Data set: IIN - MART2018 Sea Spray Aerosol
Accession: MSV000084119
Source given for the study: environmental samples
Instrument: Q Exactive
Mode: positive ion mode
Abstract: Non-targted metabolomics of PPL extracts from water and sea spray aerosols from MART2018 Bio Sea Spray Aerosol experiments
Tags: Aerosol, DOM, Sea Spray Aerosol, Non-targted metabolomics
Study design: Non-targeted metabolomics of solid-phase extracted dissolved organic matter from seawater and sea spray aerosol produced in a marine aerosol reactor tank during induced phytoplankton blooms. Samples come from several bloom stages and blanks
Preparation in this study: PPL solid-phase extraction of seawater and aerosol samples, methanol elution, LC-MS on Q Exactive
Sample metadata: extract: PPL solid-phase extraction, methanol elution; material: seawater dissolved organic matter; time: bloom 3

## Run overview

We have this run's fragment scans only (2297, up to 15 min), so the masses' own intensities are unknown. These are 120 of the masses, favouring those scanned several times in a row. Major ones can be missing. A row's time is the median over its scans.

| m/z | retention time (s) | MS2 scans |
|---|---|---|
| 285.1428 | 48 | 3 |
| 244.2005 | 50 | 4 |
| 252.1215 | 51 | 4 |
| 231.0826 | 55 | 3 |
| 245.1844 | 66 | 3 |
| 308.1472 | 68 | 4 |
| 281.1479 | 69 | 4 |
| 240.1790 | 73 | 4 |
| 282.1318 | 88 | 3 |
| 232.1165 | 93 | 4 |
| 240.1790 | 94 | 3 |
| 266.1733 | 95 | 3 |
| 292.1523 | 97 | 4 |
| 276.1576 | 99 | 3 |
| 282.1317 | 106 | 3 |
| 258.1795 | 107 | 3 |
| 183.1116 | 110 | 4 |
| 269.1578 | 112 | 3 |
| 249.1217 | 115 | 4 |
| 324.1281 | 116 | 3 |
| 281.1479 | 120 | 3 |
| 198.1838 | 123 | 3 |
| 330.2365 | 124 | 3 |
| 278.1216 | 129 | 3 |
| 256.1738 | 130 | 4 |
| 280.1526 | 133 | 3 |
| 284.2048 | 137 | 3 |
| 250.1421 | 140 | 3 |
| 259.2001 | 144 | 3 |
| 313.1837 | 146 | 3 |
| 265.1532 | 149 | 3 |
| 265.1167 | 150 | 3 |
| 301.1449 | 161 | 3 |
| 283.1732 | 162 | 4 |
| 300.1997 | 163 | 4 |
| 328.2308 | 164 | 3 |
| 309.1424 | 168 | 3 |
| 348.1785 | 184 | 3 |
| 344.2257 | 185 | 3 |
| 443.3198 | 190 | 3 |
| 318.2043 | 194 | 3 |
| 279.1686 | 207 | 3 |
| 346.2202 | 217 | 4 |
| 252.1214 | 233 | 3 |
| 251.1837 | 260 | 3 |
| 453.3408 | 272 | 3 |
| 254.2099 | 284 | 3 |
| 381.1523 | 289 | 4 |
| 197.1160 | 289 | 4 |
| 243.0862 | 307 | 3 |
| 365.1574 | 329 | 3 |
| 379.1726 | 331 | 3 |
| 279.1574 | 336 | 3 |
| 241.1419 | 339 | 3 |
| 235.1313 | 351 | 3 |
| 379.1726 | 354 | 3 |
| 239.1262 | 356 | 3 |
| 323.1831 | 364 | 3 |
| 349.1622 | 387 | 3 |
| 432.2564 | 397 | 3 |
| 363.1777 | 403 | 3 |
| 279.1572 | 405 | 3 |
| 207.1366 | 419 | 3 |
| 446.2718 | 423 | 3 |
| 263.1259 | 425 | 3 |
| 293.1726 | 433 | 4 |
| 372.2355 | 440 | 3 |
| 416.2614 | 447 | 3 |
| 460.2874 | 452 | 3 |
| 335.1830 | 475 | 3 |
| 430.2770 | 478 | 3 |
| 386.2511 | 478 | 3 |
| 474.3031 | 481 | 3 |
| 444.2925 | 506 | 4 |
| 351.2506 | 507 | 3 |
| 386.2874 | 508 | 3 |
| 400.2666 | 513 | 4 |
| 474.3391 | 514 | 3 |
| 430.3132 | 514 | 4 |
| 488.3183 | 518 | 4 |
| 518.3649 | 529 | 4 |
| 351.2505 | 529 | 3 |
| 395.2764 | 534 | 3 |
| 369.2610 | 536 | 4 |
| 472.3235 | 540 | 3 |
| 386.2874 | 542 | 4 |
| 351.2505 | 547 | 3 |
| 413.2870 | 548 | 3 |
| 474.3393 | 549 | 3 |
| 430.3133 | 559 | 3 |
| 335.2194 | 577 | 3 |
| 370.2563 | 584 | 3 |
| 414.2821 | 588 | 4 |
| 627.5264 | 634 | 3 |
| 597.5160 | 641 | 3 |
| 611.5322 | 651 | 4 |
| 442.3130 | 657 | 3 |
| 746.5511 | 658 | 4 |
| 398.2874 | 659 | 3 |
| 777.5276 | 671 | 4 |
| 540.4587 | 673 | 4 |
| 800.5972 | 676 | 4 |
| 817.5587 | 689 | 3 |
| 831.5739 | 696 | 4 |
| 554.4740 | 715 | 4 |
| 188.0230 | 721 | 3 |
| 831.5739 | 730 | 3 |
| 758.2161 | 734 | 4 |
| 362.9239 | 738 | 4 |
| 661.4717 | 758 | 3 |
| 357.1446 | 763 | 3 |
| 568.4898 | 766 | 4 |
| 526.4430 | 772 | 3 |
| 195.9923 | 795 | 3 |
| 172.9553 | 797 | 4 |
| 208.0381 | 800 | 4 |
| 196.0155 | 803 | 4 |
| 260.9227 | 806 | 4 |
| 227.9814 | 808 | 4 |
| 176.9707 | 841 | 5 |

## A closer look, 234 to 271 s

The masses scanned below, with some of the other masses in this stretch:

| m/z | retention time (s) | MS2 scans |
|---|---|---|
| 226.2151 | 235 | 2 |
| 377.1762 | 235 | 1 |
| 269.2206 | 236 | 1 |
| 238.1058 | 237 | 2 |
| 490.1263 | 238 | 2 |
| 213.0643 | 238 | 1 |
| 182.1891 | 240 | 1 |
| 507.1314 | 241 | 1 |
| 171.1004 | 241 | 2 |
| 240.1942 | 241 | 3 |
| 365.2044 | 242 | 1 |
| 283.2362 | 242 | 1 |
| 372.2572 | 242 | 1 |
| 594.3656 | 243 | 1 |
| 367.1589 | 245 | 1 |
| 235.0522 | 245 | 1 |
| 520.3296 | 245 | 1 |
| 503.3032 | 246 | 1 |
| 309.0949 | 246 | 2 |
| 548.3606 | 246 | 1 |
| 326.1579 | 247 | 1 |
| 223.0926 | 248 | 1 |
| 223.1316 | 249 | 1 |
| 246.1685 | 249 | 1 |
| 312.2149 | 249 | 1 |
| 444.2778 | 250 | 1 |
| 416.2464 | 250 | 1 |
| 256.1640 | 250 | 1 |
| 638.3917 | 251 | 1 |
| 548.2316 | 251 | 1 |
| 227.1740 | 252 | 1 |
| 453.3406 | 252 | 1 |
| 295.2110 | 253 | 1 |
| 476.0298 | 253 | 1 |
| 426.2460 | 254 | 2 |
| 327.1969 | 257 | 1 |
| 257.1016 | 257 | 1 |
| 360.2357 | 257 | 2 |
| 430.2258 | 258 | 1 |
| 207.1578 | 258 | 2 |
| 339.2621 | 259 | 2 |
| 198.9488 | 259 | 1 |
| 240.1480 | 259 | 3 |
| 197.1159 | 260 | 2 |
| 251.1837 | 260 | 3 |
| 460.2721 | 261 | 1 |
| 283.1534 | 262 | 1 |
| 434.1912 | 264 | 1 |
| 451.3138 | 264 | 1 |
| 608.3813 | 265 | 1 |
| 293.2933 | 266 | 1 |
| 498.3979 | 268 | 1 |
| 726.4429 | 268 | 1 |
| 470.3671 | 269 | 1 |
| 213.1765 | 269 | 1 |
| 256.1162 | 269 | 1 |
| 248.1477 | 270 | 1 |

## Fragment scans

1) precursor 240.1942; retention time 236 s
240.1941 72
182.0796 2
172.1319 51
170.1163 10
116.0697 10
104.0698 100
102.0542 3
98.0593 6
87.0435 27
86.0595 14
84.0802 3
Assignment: Ion formula C14H26NO2+; adduct and structure open.
Peak formulas, by exact mass:
240.1941 C14H26NO2+ (precursor)
172.1319 C9H18NO2+ loss of C5H8
170.1163 C9H16NO2+ loss of C5H10
116.0697 C5H10NO2+ loss of C9H16
104.0698 C4H10NO2+ loss of C10H16
98.0593 C5H8NO+ loss of C9H18O
87.0435 C4H7O2+ loss of C10H19N
86.0595 C4H8NO+ loss of C10H18O

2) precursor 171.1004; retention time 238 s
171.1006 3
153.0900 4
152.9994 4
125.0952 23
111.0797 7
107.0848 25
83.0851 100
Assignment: Ion formula C9H15O3+; adduct and structure open. Likely class: Lactones.
Peak formulas, by exact mass:
171.1006 C9H15O3+ (precursor)
125.0952 C8H13O+ loss of CH2O2
111.0797 C7H11O+ loss of C2H4O2
107.0848 C8H11+ loss of CH2O2 + H2O
83.0851 C6H11+ loss of C3H4O3

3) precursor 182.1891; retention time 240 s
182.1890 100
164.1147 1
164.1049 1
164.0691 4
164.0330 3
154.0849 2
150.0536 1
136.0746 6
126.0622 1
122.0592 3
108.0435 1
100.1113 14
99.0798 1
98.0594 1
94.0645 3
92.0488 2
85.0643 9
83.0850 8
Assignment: Ion formula C12H24N+; adduct and structure open.

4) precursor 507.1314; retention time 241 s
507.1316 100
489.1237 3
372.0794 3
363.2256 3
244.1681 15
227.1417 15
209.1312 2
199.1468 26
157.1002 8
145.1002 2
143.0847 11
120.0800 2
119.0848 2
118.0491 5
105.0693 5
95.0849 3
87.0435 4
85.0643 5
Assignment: By mass alone: 157.1002 C12H13+, 145.1002 C11H13+, 143.0847 C11H11+, 120.0800 C8H10N+, 119.0848 C9H11+, 118.0491 C4H8NO3+, 105.0693 C8H9+, 95.0849 C7H11+, 87.0435 C4H7O2+, 85.0643 C5H9O+.

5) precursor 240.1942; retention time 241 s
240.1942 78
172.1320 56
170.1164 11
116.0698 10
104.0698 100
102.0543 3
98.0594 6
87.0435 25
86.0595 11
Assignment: C14H26NO2+; most likely C14H25NO2 as [M+H]+. No structure assigned.
Peak formulas, by exact mass:
240.1942 C14H26NO2+ (precursor)
172.1320 C9H18NO2+ loss of C5H8
170.1164 C9H16NO2+ loss of C5H10
116.0698 C5H10NO2+ loss of C9H16
104.0698 C4H10NO2+ loss of C10H16
98.0594 C5H8NO+ loss of C9H18O
87.0435 C4H7O2+ loss of C10H19N
86.0595 C4H8NO+ loss of C10H18O
Ranked candidates for C14H25NO2 [M+H]+:
CC(C)=CCN(CC=C(C)C)CCCC(=O)O (in silico): 0.11
other: 0.89

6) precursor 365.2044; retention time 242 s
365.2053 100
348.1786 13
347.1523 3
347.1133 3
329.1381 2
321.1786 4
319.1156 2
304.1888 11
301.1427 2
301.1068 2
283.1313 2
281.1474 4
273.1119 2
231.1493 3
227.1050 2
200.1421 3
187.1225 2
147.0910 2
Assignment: Neutral losses: NH3 to 348.1786. Ranked ion formulas (unconfirmed): C19H29N2O5+, score 0.91. Assuming C19H29N2O5+: fragments: 348.1786 C19H26NO5+, 321.1786 C17H25N2O4+, 304.1888 C18H26NO3+, 283.1313 C18H19O3+, 281.1474 C14H21N2O4+, 200.1421 C14H18N+, 187.1225 C12H15N2+, 147.0910 C9H11N2+.

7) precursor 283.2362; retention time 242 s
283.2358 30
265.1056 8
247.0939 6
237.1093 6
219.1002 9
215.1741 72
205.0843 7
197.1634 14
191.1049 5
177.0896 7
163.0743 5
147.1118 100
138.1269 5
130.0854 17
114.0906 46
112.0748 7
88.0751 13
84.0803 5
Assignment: Neutral losses: C5H8 to 215.1741. Ranked ion formulas (unconfirmed): C16H31N2O2+, score 0.54. Assuming C16H31N2O2+: fragments: 215.1741 C11H23N2O2+, 197.1634 C11H21N2O+, 147.1118 C6H15N2O2+, 138.1269 C9H16N+, 130.0854 C6H12NO2+, 114.0906 C6H12NO+, 112.0748 C6H10NO+, 88.0751 C4H10NO+, 84.0803 C5H10N+.

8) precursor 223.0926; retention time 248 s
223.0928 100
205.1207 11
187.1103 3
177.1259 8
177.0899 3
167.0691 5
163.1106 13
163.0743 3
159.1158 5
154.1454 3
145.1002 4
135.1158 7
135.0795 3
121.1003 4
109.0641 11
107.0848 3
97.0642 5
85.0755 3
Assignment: C10H16NaO4+; most likely C10H16O4 as [M+Na]+. No structure assigned.
Peak formulas, by exact mass:
223.0928 C10H16NaO4+ (precursor)
167.0691 C9H11O3+
163.0743 C10H11O2+
135.0795 C9H11O+
121.1003 C9H13+ loss of CH3NaO4
109.0641 C7H9O+ loss of C3H7NaO3
107.0848 C8H11+ loss of C2H5NaO4
97.0642 C6H9O+ loss of C4H7NaO3

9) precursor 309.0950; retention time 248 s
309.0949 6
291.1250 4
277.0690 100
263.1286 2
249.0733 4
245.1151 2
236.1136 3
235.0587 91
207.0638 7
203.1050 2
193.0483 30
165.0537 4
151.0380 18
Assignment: C15H17O7+; most likely C15H16O7 as [M+H]+. No structure assigned.
Peak formulas, by exact mass:
309.0949 C15H17O7+ (precursor)
277.0690 C14H13O6+ loss of CH4O
235.0587 C12H11O5+ loss of C3H6O2
207.0638 C11H11O4+ loss of C4H6O3
193.0483 C10H9O4+ loss of C5H8O3
165.0537 C9H9O3+ loss of C6H8O4
151.0380 C8H7O3+ loss of C7H10O4

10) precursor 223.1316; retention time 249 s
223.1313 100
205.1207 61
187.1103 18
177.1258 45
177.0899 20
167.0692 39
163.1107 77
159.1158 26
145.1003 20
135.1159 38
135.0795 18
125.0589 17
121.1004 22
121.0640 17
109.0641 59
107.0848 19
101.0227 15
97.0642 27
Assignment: Ion formula C13H19O3+; adduct and structure open.
Peak formulas, by exact mass:
223.1313 C13H19O3+ (precursor)
205.1207 C13H17O2+ loss of H2O
187.1103 C13H15O+ loss of 2 H2O
177.1258 C12H17O+ loss of CH2O2
177.0899 C11H13O2+ loss of C2H6O
167.0692 C9H11O3+ loss of C4H8
163.1107 C11H15O+ loss of C2H4O2
159.1158 C12H15+ loss of CH2O2 + H2O
145.1003 C11H13+ loss of C2H6O3
135.1159 C10H15+ loss of C3H4O3
135.0795 C9H11O+ loss of C4H8O2
125.0589 C7H9O2+ loss of C6H10O
121.1004 C9H13+ loss of C4H6O3
121.0640 C8H9O+ loss of C5H10O2
109.0641 C7H9O+ loss of C6H10O2
107.0848 C8H11+ loss of C5H8O3
101.0227 C4H5O3+ loss of C9H14
97.0642 C6H9O+ loss of C7H10O2

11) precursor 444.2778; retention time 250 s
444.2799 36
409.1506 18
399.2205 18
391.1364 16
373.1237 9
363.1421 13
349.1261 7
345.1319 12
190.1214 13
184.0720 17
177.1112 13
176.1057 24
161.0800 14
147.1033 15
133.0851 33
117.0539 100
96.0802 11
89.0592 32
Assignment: Tentative composition C19H42NO10+. This scan alone may not settle the call.
Peak formulas, by exact mass:
444.2799 C19H42NO10+ (precursor)
399.2205 C17H35O10+ loss of C2H7N
190.1214 C12H16NO+
177.1112 C8H17O4+
176.1057 C11H14NO+
161.0800 C7H13O4+
133.0851 C6H13O3+
117.0539 C5H9O3+
89.0592 C4H9O2+

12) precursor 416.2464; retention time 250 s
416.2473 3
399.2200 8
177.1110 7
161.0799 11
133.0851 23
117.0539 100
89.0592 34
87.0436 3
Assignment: [M+NH4]+ of C17H34O10; a weak lead is COC(=O)COCCOCCOCCOCCOCCOCCOCCO or something close to it. Likely class: Carboxylic acids and derivatives.
Peak formulas, by exact mass:
416.2473 C17H38NO10+ (precursor)
399.2200 C17H35O10+ loss of NH3
177.1110 C8H17O4+
161.0799 C7H13O4+
133.0851 C6H13O3+
117.0539 C5H9O3+
89.0592 C4H9O2+
Ranked candidates for C17H34O10 [M+NH4]+:
COC(=O)COCCOCCOCCOCCOCCOCCOCCO: 0.38
other: 0.62

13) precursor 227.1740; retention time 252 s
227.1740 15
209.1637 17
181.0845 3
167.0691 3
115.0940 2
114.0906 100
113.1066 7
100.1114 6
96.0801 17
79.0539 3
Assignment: Ion formula C12H23N2O2+; adduct and structure open.
Peak formulas, by exact mass:
227.1740 C12H23N2O2+ (precursor)
209.1637 C12H21N2O+ loss of H2O
114.0906 C6H12NO+ loss of C6H11NO
113.1066 C6H13N2+ loss of C6H10O2
100.1114 C6H14N+ loss of C6H9NO2
96.0801 C6H10N+ loss of C6H13NO2

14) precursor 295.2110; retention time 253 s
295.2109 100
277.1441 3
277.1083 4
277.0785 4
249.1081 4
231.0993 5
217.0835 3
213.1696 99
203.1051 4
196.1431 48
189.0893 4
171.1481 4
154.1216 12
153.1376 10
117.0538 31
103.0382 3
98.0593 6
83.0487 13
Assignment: By mass alone: 154.1216 C9H16NO+, 153.1376 C9H17N2+, 98.0593 C5H8NO+, 83.0487 C5H7O+.

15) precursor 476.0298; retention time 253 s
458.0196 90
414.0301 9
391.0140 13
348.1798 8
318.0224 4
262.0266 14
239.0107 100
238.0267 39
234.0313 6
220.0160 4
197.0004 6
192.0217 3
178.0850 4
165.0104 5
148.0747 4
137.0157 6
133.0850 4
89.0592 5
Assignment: Neutral losses: H2O to 458.0196. By mass alone: 89.0592 C4H9O2+.

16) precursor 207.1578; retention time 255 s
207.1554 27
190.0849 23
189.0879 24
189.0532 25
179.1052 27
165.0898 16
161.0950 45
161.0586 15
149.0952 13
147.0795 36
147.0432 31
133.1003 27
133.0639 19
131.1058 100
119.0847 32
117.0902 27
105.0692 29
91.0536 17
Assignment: C10H23O4+; most likely C10H22O4 as [M+H]+. No structure assigned.

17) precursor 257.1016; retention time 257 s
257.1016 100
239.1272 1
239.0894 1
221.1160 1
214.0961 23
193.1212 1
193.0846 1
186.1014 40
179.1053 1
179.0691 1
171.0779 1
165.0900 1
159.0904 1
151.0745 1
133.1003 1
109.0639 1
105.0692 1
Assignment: Likely Lumiflavin, Cc1cc2nc3c(O)nc(=O)nc-3n(C)c2cc1C (C13H12N4O2, [M+H]+). Likely class: Pteridines and derivatives.
Peak formulas, by exact mass:
257.1016 C13H13N4O2+ (precursor)
214.0961 C12H12N3O+ loss of HNCO
186.1014 C11H12N3+ loss of C2HNO2
Ranked candidates for C13H12N4O2 [M+H]+:
Lumiflavin, Cc1cc2nc3c(O)nc(=O)nc-3n(C)c2cc1C: 0.79
other: 0.21

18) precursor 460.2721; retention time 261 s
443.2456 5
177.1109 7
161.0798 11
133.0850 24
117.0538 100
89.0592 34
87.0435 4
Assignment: Likely COC(=O)COCCOCCOCCOCCOCCOCCOCCOCCO (C19H38O11, [M+NH4]+). Likely class: Carboxylic acids and derivatives.
Peak formulas, by exact mass:
443.2456 C19H39O11+ loss of NH3
177.1109 C8H17O4+ from *CCOCCOCCOCCO
161.0798 C7H13O4+
133.0850 C6H13O3+ from *CCOCCOCCO
117.0538 C5H9O3+
89.0592 C4H9O2+ from *CCOCCO
Ranked candidates for C19H38O11 [M+NH4]+:
COC(=O)COCCOCCOCCOCCOCCOCCOCCOCCO: 0.74
O=C(O)CCOCCOCCOCCOCCOCCOCCOCCOCCO: 0.05
other: 0.21

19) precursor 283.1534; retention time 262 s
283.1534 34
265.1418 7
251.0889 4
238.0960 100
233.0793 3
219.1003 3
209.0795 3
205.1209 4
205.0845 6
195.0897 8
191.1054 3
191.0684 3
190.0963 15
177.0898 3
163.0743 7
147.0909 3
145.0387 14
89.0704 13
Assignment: Reads as calcium adduct ion (CaC10H26N3O2Na+).

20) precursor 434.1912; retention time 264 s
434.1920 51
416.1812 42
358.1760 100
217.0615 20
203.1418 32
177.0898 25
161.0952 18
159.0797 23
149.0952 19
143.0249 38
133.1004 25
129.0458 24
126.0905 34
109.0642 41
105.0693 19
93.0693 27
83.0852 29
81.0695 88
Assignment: Neutral losses: H2O to 416.1812. Ranked ion formulas (unconfirmed): C19H33NO8P+, score 0.86. The first would be C19H32NO8P as [M+H]+. Assuming C19H33NO8P+: fragments: 416.1812 C19H31NO7P+, 358.1760 C17H29NO5P+, 217.0615 C9H14O4P+, 203.1418 C14H19O+, 177.0898 C11H13O2+, 161.0952 C11H13O+, 159.0797 C11H11O+, 149.0952 C10H13O+, 133.1004 C10H13+, 126.0905 C7H12NO+, 109.0642 C7H9O+, 105.0693 C8H9+, 93.0693 C7H9+, 83.0852 C6H11+, 81.0695 C6H9+.

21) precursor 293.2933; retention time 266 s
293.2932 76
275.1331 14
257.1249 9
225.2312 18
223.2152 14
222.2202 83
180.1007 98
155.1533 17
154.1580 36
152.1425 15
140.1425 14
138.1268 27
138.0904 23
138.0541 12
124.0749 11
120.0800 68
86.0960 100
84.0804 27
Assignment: Ion formula C19H37N2+; adduct and structure open. This scan alone may not settle the call.
Peak formulas, by exact mass:
293.2932 C19H37N2+ (precursor)
225.2312 C14H29N2+ loss of C5H8
223.2152 C14H27N2+ loss of C5H10
222.2202 C15H28N+ loss of C4H9N
155.1533 C9H19N2+ loss of C10H18
154.1580 C10H20N+ loss of C9H17N
152.1425 C10H18N+ loss of C9H19N
140.1425 C9H18N+ loss of C10H19N
138.1268 C9H16N+ loss of C10H21N
120.0800 C8H10N+
86.0960 C5H12N+
84.0804 C5H10N+

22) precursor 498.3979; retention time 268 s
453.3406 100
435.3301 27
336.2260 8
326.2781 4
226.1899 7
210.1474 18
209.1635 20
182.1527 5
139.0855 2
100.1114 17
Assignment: Neutral losses: C2H7N to 453.3406. By mass alone: 100.1114 C6H14N+.

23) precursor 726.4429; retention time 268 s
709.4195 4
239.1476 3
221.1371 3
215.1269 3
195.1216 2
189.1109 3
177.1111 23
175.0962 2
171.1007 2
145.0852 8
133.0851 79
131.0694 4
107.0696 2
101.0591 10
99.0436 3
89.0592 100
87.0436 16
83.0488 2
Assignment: C31H68NO17+; most likely C31H64O17 as [M+NH4]+. No structure assigned. Likely class: Glycerolipids.
Peak formulas, by exact mass:
177.1111 C8H17O4+
145.0852 C7H13O3+
133.0851 C6H13O3+
101.0591 C5H9O2+
89.0592 C4H9O2+
87.0436 C4H7O2+
Ranked candidates for C31H64O17 [M+NH4]+:
OCCOCCOCCOCCOCCOCCOCCOCC(O)COCCOCCOCCOCCOCCOCCOCCO (in silico): 0.07
OCCOCCOCCOCCOCCOCCOCCOCCOCC(O)COCCOCCOCCOCCOCCOCCO (in silico): 0.03
other: 0.90

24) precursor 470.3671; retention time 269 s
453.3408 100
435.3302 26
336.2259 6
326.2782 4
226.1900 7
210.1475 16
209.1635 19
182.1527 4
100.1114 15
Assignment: [M+NH4]+ of C24H44N4O4; best candidate, uncertain: O=C1CCCCC(=O)NCCCCCCNC(=O)CCCCC(=O)NCCCCCCN1.
Peak formulas, by exact mass:
453.3408 C24H45N4O4+ loss of NH3
435.3302 C24H43N4O3+ loss of H2O + NH3
226.1900 C12H24N3O+
210.1475 C12H20NO2+
209.1635 C12H21N2O+
100.1114 C6H14N+
Ranked candidates for C24H44N4O4 [M+NH4]+:
O=C1CCCCC(=O)NCCCCCCNC(=O)CCCCC(=O)NCCCCCCN1: 0.68
other: 0.32

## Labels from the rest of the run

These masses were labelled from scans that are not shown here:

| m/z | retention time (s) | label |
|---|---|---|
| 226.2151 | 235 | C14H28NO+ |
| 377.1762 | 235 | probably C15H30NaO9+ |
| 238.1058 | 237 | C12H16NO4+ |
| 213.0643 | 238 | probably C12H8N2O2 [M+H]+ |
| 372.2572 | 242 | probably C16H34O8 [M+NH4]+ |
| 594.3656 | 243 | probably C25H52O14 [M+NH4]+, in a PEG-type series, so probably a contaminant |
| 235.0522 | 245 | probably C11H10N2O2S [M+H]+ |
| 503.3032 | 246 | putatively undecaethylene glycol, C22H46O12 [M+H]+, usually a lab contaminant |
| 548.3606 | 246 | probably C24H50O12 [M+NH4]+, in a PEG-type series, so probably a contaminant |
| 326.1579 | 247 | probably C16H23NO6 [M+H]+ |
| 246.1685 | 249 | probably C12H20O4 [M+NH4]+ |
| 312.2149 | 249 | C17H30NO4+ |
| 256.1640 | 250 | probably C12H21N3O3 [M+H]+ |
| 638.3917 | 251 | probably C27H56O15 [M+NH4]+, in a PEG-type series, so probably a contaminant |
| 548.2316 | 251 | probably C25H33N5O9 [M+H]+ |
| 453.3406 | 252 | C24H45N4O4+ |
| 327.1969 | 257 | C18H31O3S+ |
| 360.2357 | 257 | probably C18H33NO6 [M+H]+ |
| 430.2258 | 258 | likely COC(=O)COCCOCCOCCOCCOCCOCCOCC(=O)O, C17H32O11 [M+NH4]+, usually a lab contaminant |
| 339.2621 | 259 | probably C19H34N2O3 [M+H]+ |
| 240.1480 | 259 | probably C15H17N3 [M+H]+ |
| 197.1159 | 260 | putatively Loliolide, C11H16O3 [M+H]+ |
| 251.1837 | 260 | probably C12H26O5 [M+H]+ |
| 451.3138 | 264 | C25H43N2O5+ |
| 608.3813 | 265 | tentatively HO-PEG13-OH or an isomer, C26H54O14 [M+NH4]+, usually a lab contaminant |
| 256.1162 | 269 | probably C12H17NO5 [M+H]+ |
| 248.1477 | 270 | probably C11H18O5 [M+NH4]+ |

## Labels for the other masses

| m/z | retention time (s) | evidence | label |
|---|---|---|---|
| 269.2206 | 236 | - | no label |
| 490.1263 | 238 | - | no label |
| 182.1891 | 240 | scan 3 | probably C12H24N+ |
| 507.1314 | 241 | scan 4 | no label |
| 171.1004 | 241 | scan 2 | C9H15O3+ |
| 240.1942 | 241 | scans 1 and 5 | probably C14H25NO2 [M+H]+ |
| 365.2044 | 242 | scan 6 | no label |
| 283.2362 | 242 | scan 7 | no label |
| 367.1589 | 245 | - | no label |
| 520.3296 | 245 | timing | probably [M+NH4]+ of the molecule that gives 503.3032 (putatively undecaethylene glycol), usually a lab contaminant |
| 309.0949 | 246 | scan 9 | probably C15H16O7 [M+H]+ |
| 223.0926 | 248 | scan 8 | probably C10H16O4 [M+Na]+ |
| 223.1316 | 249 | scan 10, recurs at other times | C13H19O3+ (perhaps background, or a peak's tail) |
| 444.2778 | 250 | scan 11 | tentatively C19H42NO10+ |
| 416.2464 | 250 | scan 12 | tentatively COC(=O)COCCOCCOCCOCCOCCOCCOCCO or an isomer, C17H34O10 [M+NH4]+, usually a lab contaminant |
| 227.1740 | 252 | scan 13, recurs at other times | C12H23N2O2+ (perhaps background, or a peak's tail) |
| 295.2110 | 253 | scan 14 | no label |
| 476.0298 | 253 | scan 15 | no label |
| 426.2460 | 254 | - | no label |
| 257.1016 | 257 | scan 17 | likely Lumiflavin, C13H12N4O2 [M+H]+ |
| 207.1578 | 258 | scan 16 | probably C10H22O4 [M+H]+ |
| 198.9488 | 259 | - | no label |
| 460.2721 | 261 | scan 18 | likely COC(=O)COCCOCCOCCOCCOCCOCCOCCOCCO, C19H38O11 [M+NH4]+, usually a lab contaminant |
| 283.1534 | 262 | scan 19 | probably a calcium adduct ion |
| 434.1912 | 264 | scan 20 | no label |
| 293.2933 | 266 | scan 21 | probably C19H37N2+ |
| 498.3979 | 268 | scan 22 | no label |
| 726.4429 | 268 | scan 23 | probably C31H64O17 [M+NH4]+, in a PEG-type series, so probably a contaminant |
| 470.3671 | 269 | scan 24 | tentatively O=C1CCCCC(=O)NCCCCCCNC(=O)CCCCC(=O)NCCCCCCN1, C24H44N4O4 [M+NH4]+, usually a lab contaminant |
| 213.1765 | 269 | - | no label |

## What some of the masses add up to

- At 246 s, 2 masses probably come from one molecule, putatively undecaethylene glycol (C22H46O12), usually a lab contaminant: 503.3032 [M+H]+ and 520.3296 [M+NH4]+.